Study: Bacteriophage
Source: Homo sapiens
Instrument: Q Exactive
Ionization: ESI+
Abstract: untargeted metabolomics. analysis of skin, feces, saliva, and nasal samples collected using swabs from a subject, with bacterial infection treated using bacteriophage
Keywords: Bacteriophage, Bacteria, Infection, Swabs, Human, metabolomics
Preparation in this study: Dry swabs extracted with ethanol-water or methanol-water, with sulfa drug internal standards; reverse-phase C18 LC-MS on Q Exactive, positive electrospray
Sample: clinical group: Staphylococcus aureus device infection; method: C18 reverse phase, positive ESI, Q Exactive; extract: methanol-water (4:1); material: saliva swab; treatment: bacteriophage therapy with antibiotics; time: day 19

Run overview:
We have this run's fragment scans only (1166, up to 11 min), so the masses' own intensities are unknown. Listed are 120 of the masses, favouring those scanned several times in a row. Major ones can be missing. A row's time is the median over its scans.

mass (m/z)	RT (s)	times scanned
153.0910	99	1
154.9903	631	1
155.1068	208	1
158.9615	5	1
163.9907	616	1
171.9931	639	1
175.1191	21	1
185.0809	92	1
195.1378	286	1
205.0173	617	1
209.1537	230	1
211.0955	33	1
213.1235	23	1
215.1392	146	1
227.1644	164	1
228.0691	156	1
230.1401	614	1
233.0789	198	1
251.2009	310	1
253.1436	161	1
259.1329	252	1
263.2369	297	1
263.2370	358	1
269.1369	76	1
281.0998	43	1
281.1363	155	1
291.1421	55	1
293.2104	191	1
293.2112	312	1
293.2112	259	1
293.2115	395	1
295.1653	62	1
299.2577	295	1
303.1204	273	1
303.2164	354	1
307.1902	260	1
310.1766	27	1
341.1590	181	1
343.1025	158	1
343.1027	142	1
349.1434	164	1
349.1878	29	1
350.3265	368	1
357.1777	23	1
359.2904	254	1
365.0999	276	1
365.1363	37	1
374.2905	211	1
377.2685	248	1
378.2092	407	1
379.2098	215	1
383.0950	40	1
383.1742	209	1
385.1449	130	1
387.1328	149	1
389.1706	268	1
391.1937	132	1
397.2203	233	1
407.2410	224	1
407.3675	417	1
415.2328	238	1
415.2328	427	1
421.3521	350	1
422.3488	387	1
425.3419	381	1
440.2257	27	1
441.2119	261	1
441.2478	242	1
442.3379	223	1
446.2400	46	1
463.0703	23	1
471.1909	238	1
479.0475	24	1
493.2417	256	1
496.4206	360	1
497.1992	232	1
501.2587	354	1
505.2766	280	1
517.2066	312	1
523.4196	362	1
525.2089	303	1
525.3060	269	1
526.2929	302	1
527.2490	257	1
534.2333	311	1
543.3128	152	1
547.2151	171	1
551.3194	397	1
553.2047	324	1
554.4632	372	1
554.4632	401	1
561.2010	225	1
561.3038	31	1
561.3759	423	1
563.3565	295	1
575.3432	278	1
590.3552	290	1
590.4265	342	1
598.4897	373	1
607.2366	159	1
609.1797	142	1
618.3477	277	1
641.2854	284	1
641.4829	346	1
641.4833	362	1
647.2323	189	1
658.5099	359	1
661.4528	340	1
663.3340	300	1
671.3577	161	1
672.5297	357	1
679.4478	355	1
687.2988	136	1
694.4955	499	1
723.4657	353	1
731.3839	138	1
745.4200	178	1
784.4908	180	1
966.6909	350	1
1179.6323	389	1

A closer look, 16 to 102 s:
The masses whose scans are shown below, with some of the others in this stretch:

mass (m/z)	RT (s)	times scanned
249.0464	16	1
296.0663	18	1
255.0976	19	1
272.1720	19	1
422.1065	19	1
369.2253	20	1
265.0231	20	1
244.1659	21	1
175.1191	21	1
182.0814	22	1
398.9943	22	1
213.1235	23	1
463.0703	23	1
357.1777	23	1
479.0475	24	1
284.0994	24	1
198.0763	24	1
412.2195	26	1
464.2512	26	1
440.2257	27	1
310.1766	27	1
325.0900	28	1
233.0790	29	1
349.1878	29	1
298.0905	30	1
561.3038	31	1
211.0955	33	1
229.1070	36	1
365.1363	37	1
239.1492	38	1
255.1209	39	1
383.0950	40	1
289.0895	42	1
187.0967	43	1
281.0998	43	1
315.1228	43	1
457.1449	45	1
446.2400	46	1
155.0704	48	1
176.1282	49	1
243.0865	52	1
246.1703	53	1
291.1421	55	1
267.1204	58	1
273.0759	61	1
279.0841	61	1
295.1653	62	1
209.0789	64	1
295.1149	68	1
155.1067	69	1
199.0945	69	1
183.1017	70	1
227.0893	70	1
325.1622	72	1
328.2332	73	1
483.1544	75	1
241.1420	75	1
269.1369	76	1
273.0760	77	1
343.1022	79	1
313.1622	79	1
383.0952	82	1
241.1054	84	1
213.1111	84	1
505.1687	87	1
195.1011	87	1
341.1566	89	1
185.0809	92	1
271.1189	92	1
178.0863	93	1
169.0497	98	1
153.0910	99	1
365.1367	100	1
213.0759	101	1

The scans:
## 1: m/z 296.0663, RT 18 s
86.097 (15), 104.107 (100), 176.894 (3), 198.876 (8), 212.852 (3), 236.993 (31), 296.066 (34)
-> [M+K]+ of C8H20NO6P: Glycero-3-phosphocholine, C[N+](C)(C)CCOP(=O)([O-])OCC(O)CO. Class: Glycerophospholipids.
Structure candidates for C8H20NO6P [M+K]+, most likely first:
0.91 Glycero-3-phosphocholine, C[N+](C)(C)CCOP(=O)([O-])OCC(O)CO
0.09 none of these
Assigned peaks:
86.097 = C5H12N+
104.107 = C5H14NO+ choline
236.993 = C5H11KO6P+ (*CCOP(=O)([O-])OCC(O)CO)
296.066 = precursor

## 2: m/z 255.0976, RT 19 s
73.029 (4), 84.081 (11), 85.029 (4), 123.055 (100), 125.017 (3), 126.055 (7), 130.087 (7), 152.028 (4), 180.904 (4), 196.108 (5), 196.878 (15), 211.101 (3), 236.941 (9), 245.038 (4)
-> The ion is C11H15N2O5+.
Assigned peaks:
73.029 = C3H5O2+
84.081 = C5H10N+
123.055 = C6H7N2O+
126.055 = C6H8NO2+
130.087 = C6H12NO2+

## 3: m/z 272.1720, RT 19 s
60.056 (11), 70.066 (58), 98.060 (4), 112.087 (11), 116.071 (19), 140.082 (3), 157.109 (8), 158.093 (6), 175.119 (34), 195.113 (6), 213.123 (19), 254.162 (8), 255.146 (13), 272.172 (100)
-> Formula C11H21N5O3, ion [M+H]+. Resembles Prolylarginine (N=C(N)NCCCC(NC(=O)C1CCCN1)C(=O)O) but not peak for peak; possibly an isomer. Belongs to Carboxylic acids and derivatives.
Assigned peaks:
70.066 = C4H8N+
98.060 = C5H8NO+
112.087 = C5H10N3+
116.071 = C5H10NO2+
140.082 = C6H10N3O+
157.109 = C6H13N4O+
158.093 = C6H12N3O2+
175.119 = C6H15N4O2+ (C5H7NO lost)
195.113 = C10H15N2O2+ (CH7N3O lost)
213.123 = C10H17N2O3+ (CH5N3 lost)
254.162 = C11H20N5O2+ (H2O lost)
255.146 = C11H19N4O3+ (NH3 lost)
272.172 = precursor

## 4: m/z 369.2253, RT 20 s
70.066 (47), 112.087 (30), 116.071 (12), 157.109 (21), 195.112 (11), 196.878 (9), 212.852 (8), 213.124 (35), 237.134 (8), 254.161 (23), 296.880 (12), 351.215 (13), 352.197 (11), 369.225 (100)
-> [M+H]+ of C16H28N6O4; probably H-arg-pro-pro-oh sulfate salt, NC(N)=NCCCC(N)C(=O)N1CCCC1C(=O)N1CCCC1C(=O)O or a near isomer. Class: Polypeptides.
Assigned peaks:
70.066 = C4H8N+
112.087 = C5H10N3+
116.071 = C5H10NO2+
157.109 = C6H13N4O+
195.112 = C10H15N2O2+
213.124 = C10H17N2O3+
237.134 = C11H17N4O2+
254.161 = C11H20N5O2+
351.215 = C16H27N6O3+ (H2O lost)
369.225 = precursor

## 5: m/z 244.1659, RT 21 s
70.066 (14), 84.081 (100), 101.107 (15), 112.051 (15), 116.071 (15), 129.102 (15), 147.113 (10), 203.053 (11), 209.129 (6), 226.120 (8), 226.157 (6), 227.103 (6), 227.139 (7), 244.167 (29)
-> [M+H]+ of C11H21N3O3. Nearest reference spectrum Lysylproline, NCCCCC(N)C(=O)N1CCCC1C(=O)O; the fit is partial, so an isomer is as likely.
Assigned peaks:
70.066 = C4H8N+
84.081 = C5H10N+
101.107 = C5H13N2+
112.051 = C4H6N3O+
116.071 = C5H10NO2+
129.102 = C6H13N2O+
147.113 = C6H15N2O2+ (C5H7NO lost)
209.129 = C11H17N2O2+ (H2O + NH3 lost)
227.139 = C11H19N2O3+ (NH3 lost)
244.167 = precursor

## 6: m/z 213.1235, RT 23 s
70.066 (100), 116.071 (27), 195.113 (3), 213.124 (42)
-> The ion is C10H17N2O3+. Class: Carboxylic acids and derivatives.
Assigned peaks:
70.066 = C4H8N+
116.071 = C5H10NO2+ (C5H7NO lost)
213.124 = precursor

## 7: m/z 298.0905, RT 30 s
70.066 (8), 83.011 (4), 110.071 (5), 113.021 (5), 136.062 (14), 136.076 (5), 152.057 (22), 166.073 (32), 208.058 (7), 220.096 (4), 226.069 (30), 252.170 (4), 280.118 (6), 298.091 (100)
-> Ion C11H17NNaO7+, likely [M+Na]+ of C11H17NO7; structure open.

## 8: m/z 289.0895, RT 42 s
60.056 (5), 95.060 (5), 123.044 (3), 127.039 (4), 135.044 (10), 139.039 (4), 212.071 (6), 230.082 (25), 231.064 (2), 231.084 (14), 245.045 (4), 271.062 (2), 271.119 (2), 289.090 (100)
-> Fragments with one fitting formula: 139.039 C7H7O3+, 127.039 C6H7O3+, 123.044 C7H7O2+, 95.060 C5H7N2+.

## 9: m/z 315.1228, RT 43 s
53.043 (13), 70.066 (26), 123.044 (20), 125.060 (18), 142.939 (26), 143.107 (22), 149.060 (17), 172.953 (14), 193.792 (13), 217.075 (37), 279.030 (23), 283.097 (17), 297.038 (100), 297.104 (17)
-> Mass differences fit CH4O to 283.097. Fragments with one fitting formula: 143.107 C8H15O2+, 125.060 C7H9O2+, 70.066 C4H8N+.

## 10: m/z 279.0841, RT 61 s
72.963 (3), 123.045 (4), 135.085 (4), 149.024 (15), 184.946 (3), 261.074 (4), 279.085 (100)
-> Ion formula probably C12H16NaO6+.
Structure candidates for C12H16O6 [M+Na]+, most likely first:
0.04 Viridicatic acid, CCCCCC(=O)C1=C(O)C(CC(=O)O)OC1=O
0.04 2-(hydroxymethyl)-5-(2-methoxyphenoxy)oxolane-3,4-diol, COc1ccccc1OC1OC(CO)C(O)C1O
0.03 COCCOCOc1ccc(C(=O)CO)c(O)c1 (in silico)
0.89 none of these
Assigned peaks:
123.045 = C7H7O2+
149.024 = C8H5O3+
261.074 = C12H14NaO5+ (H2O lost)
279.085 = precursor

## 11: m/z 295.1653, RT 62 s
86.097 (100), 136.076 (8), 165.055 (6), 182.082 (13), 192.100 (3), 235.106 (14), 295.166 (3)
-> [M+H]+ of C15H22N2O4; a weak lead is H-Leu-Tyr-OH, CC(C)CC(N)C(=O)NC(Cc1ccc(O)cc1)C(=O)O or something close to it. Class: Carboxylic acids and derivatives.
Assigned peaks:
86.097 = C5H12N+
136.076 = C8H10NO+
165.055 = C9H9O3+
182.082 = C9H12NO3+
295.166 = precursor

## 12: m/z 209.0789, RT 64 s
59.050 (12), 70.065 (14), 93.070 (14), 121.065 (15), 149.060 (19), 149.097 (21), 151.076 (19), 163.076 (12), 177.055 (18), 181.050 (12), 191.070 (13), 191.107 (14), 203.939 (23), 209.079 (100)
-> Fragments with one fitting formula: 121.065 C8H9O+, 93.070 C7H9+, 70.065 C4H8N+.

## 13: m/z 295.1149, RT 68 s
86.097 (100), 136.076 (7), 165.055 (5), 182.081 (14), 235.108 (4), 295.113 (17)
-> Fragments with one fitting formula: 136.076 C8H10NO+, 86.097 C5H12N+.

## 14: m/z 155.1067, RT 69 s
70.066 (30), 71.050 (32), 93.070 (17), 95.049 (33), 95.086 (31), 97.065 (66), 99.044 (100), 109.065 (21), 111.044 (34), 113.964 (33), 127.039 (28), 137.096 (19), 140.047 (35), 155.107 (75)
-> Mass differences fit H2O to 137.096, C2H6O to 109.065, C4H8 to 99.044, C2H4O2 to 95.086. Fragments with one fitting formula: 137.096 C9H13O+, 111.044 C6H7O2+, 109.065 C7H9O+, 99.044 C5H7O2+, 97.065 C6H9O+, 95.086 C7H11+, 95.049 C6H7O+, 93.070 C7H9+, 71.050 C4H7O+.

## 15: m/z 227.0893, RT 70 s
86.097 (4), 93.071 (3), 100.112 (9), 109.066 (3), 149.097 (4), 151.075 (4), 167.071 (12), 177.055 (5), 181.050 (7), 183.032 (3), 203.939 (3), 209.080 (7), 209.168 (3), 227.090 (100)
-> Unassigned.

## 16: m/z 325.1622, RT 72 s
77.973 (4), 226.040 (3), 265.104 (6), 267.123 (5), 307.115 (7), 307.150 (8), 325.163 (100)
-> The ion is C15H26NaO6+.

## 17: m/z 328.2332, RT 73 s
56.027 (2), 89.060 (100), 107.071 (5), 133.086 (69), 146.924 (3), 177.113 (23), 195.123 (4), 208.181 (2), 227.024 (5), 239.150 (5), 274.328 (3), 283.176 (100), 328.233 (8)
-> [M+NH4]+ of C14H30O7; best candidate, uncertain: CCOCCOCCOCCOCCOCCOCCO.
Structure candidates for C14H30O7 [M+NH4]+, most likely first:
0.63 CCOCCOCCOCCOCCOCCOCCO
0.37 none of these
Assigned peaks:
89.060 = C4H9O2+
107.071 = C4H11O3+
133.086 = C6H13O3+
177.113 = C8H17O4+
195.123 = C8H19O5+
239.150 = C10H23O6+ (C4H11NO lost)
283.176 = C12H27O7+ (C2H7N lost)
328.233 = precursor

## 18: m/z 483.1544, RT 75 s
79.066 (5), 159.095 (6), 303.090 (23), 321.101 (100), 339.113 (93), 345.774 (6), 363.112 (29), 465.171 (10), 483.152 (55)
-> Mass differences fit C6H10O5 to 321.101, C6H12O6 to 303.090. Candidate ion formulas, none certain: C20H27N4O8S+ 0.16.

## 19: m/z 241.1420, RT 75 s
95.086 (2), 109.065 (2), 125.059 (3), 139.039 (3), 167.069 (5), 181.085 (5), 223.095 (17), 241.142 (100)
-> Fragments with one fitting formula: 139.039 C7H7O3+, 109.065 C7H9O+, 95.086 C7H11+.

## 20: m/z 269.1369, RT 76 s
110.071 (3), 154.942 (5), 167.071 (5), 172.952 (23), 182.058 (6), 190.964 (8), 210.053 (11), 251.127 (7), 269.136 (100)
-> Ion formula probably C12H22NaO5+. A better scan would help confirm this.

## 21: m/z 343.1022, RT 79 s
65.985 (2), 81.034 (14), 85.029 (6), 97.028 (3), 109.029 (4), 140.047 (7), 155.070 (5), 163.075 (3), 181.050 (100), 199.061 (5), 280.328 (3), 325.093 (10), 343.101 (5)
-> [M+H-H2O]+ of C15H20O10; a weak lead is COc1cc(C(=O)OCC2OC(O)C(O)C(O)C2O)cc(OC)c1O or something close to it. Class: Tannins.
Assigned peaks:
81.034 = C5H5O+
85.029 = C4H5O2+
155.070 = C8H11O3+
181.050 = C9H9O4+
199.061 = C9H11O5+
325.093 = C15H17O8+ (H2O lost)
343.101 = precursor

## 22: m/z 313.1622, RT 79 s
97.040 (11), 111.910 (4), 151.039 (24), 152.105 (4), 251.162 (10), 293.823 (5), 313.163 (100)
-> Ion C14H26NaO6+, likely [M+Na]+ of C14H26O6; structure open. A better scan would help confirm this.
Assigned peaks:
151.039 = C8H7O3+
251.162 = C13H24NaO3+ (CH2O3 lost)
313.163 = precursor

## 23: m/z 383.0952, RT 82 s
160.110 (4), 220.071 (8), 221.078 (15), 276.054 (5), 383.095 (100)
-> Ion formula probably C15H20NaO10+.
Assigned peaks:
220.071 = C10H13NaO4+•
221.078 = C10H14NaO4+
383.095 = precursor

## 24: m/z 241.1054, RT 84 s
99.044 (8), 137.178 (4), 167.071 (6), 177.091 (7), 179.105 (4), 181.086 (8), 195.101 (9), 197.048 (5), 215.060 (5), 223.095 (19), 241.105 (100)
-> Ion formula probably C10H18NaO5+. A better scan would help confirm this.
Assigned peaks:
99.044 = C5H7O2+
167.071 = C9H11O3+
179.105 = C9H16NaO2+ (CH2O3 lost)
181.086 = C10H13O3+
223.095 = C10H16NaO4+ (H2O lost)
241.105 = precursor

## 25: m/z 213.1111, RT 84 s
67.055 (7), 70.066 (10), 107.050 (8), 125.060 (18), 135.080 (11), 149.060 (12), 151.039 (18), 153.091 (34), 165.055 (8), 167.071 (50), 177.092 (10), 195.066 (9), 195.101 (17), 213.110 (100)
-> Mass differences fit H2O to 195.101. Fragments with one fitting formula: 167.071 C9H11O3+, 153.091 C9H13O2+, 135.080 C9H11O+, 125.060 C7H9O2+, 107.050 C7H7O+, 70.066 C4H8N+, 67.055 C5H7+.

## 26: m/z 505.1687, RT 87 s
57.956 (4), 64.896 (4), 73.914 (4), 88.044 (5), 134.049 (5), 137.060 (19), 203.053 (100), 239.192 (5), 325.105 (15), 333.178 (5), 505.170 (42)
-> [M+Na]+ of C23H30O11; a weak lead is Hovetrichoside A, COc1cc(C(CO)C(OC2OC(CO)C(O)C(O)C2O)c2ccc(O)c(OC)c2)ccc1O or something close to it. Class: Stilbenes.
Assigned peaks:
137.060 = C8H9O2+
203.053 = C6H12NaO6+
325.105 = C17H18NaO5+
505.170 = precursor

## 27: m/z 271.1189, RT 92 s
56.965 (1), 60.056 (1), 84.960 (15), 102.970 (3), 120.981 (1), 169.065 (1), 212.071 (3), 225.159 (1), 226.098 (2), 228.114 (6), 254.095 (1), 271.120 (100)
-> Mass differences fit HNCO to 228.114, CH3NO to 226.098.

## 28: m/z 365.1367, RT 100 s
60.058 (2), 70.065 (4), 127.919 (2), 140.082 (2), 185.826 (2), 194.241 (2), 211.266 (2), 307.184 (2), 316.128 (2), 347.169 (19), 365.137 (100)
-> Fragments with one fitting formula: 140.082 C6H10N3O+, 70.065 C4H8N+.

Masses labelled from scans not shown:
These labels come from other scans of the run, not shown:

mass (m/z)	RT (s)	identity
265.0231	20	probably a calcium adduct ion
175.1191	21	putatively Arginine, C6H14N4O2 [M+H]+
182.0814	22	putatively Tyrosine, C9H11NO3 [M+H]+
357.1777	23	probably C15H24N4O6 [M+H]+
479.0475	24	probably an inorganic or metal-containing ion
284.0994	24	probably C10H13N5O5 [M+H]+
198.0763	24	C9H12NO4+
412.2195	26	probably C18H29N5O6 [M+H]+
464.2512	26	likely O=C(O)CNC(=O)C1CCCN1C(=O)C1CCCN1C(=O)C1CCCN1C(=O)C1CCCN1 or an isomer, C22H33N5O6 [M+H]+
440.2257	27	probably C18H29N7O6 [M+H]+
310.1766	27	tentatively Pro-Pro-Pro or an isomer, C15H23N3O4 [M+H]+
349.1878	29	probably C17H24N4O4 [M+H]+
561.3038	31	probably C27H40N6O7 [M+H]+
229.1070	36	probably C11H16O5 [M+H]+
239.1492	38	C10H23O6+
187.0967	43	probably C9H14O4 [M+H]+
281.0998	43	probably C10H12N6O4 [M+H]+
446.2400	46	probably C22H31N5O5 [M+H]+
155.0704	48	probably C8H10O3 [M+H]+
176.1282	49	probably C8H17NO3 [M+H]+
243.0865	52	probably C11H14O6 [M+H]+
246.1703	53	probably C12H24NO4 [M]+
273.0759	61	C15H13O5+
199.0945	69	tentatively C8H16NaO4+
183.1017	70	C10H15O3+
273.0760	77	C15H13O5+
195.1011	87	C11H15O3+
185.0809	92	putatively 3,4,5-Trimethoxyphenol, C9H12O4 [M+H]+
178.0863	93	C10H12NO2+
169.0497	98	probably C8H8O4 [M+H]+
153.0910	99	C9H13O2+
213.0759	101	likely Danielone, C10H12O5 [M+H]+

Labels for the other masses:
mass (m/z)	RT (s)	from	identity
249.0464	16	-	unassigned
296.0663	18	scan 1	Glycero-3-phosphocholine, C8H20NO6P [M+K]+
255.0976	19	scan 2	C11H15N2O5+
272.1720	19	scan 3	tentatively Prolylarginine or an isomer, C11H21N5O3 [M+H]+
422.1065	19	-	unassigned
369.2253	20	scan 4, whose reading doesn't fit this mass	unassigned
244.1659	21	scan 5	tentatively Lysylproline or an isomer, C11H21N3O3 [M+H]+
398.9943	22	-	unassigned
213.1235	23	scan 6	C10H17N2O3+
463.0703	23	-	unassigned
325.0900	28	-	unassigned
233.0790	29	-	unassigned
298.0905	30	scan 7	probably C11H17NO7 [M+Na]+
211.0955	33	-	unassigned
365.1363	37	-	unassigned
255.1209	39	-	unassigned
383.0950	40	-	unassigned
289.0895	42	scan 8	unassigned
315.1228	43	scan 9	unassigned
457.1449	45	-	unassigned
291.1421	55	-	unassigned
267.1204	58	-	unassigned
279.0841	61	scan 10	tentatively C12H16NaO6+
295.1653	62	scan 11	tentatively H-Leu-Tyr-OH or an isomer, C15H22N2O4 [M+H]+
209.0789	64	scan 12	unassigned
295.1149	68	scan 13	unassigned
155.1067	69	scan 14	unassigned
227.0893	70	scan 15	unassigned
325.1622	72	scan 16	probably C15H26NaO6+
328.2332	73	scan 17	tentatively CCOCCOCCOCCOCCOCCOCCO, C14H30O7 [M+NH4]+, usually a lab contaminant
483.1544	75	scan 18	unassigned
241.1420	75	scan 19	unassigned
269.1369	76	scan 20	tentatively C12H22NaO5+
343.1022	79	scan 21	tentatively COc1cc(C(=O)OCC2OC(O)C(O)C(O)C2O)cc(OC)c1O or an isomer, C15H20O10 [M+H-H2O]+
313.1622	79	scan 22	probably C14H26O6 [M+Na]+
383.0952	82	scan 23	tentatively C15H20NaO10+
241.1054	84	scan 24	tentatively C10H18NaO5+
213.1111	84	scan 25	unassigned
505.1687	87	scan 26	tentatively Hovetrichoside A or an isomer, C23H30O11 [M+Na]+
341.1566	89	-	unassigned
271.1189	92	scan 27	unassigned
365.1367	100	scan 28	unassigned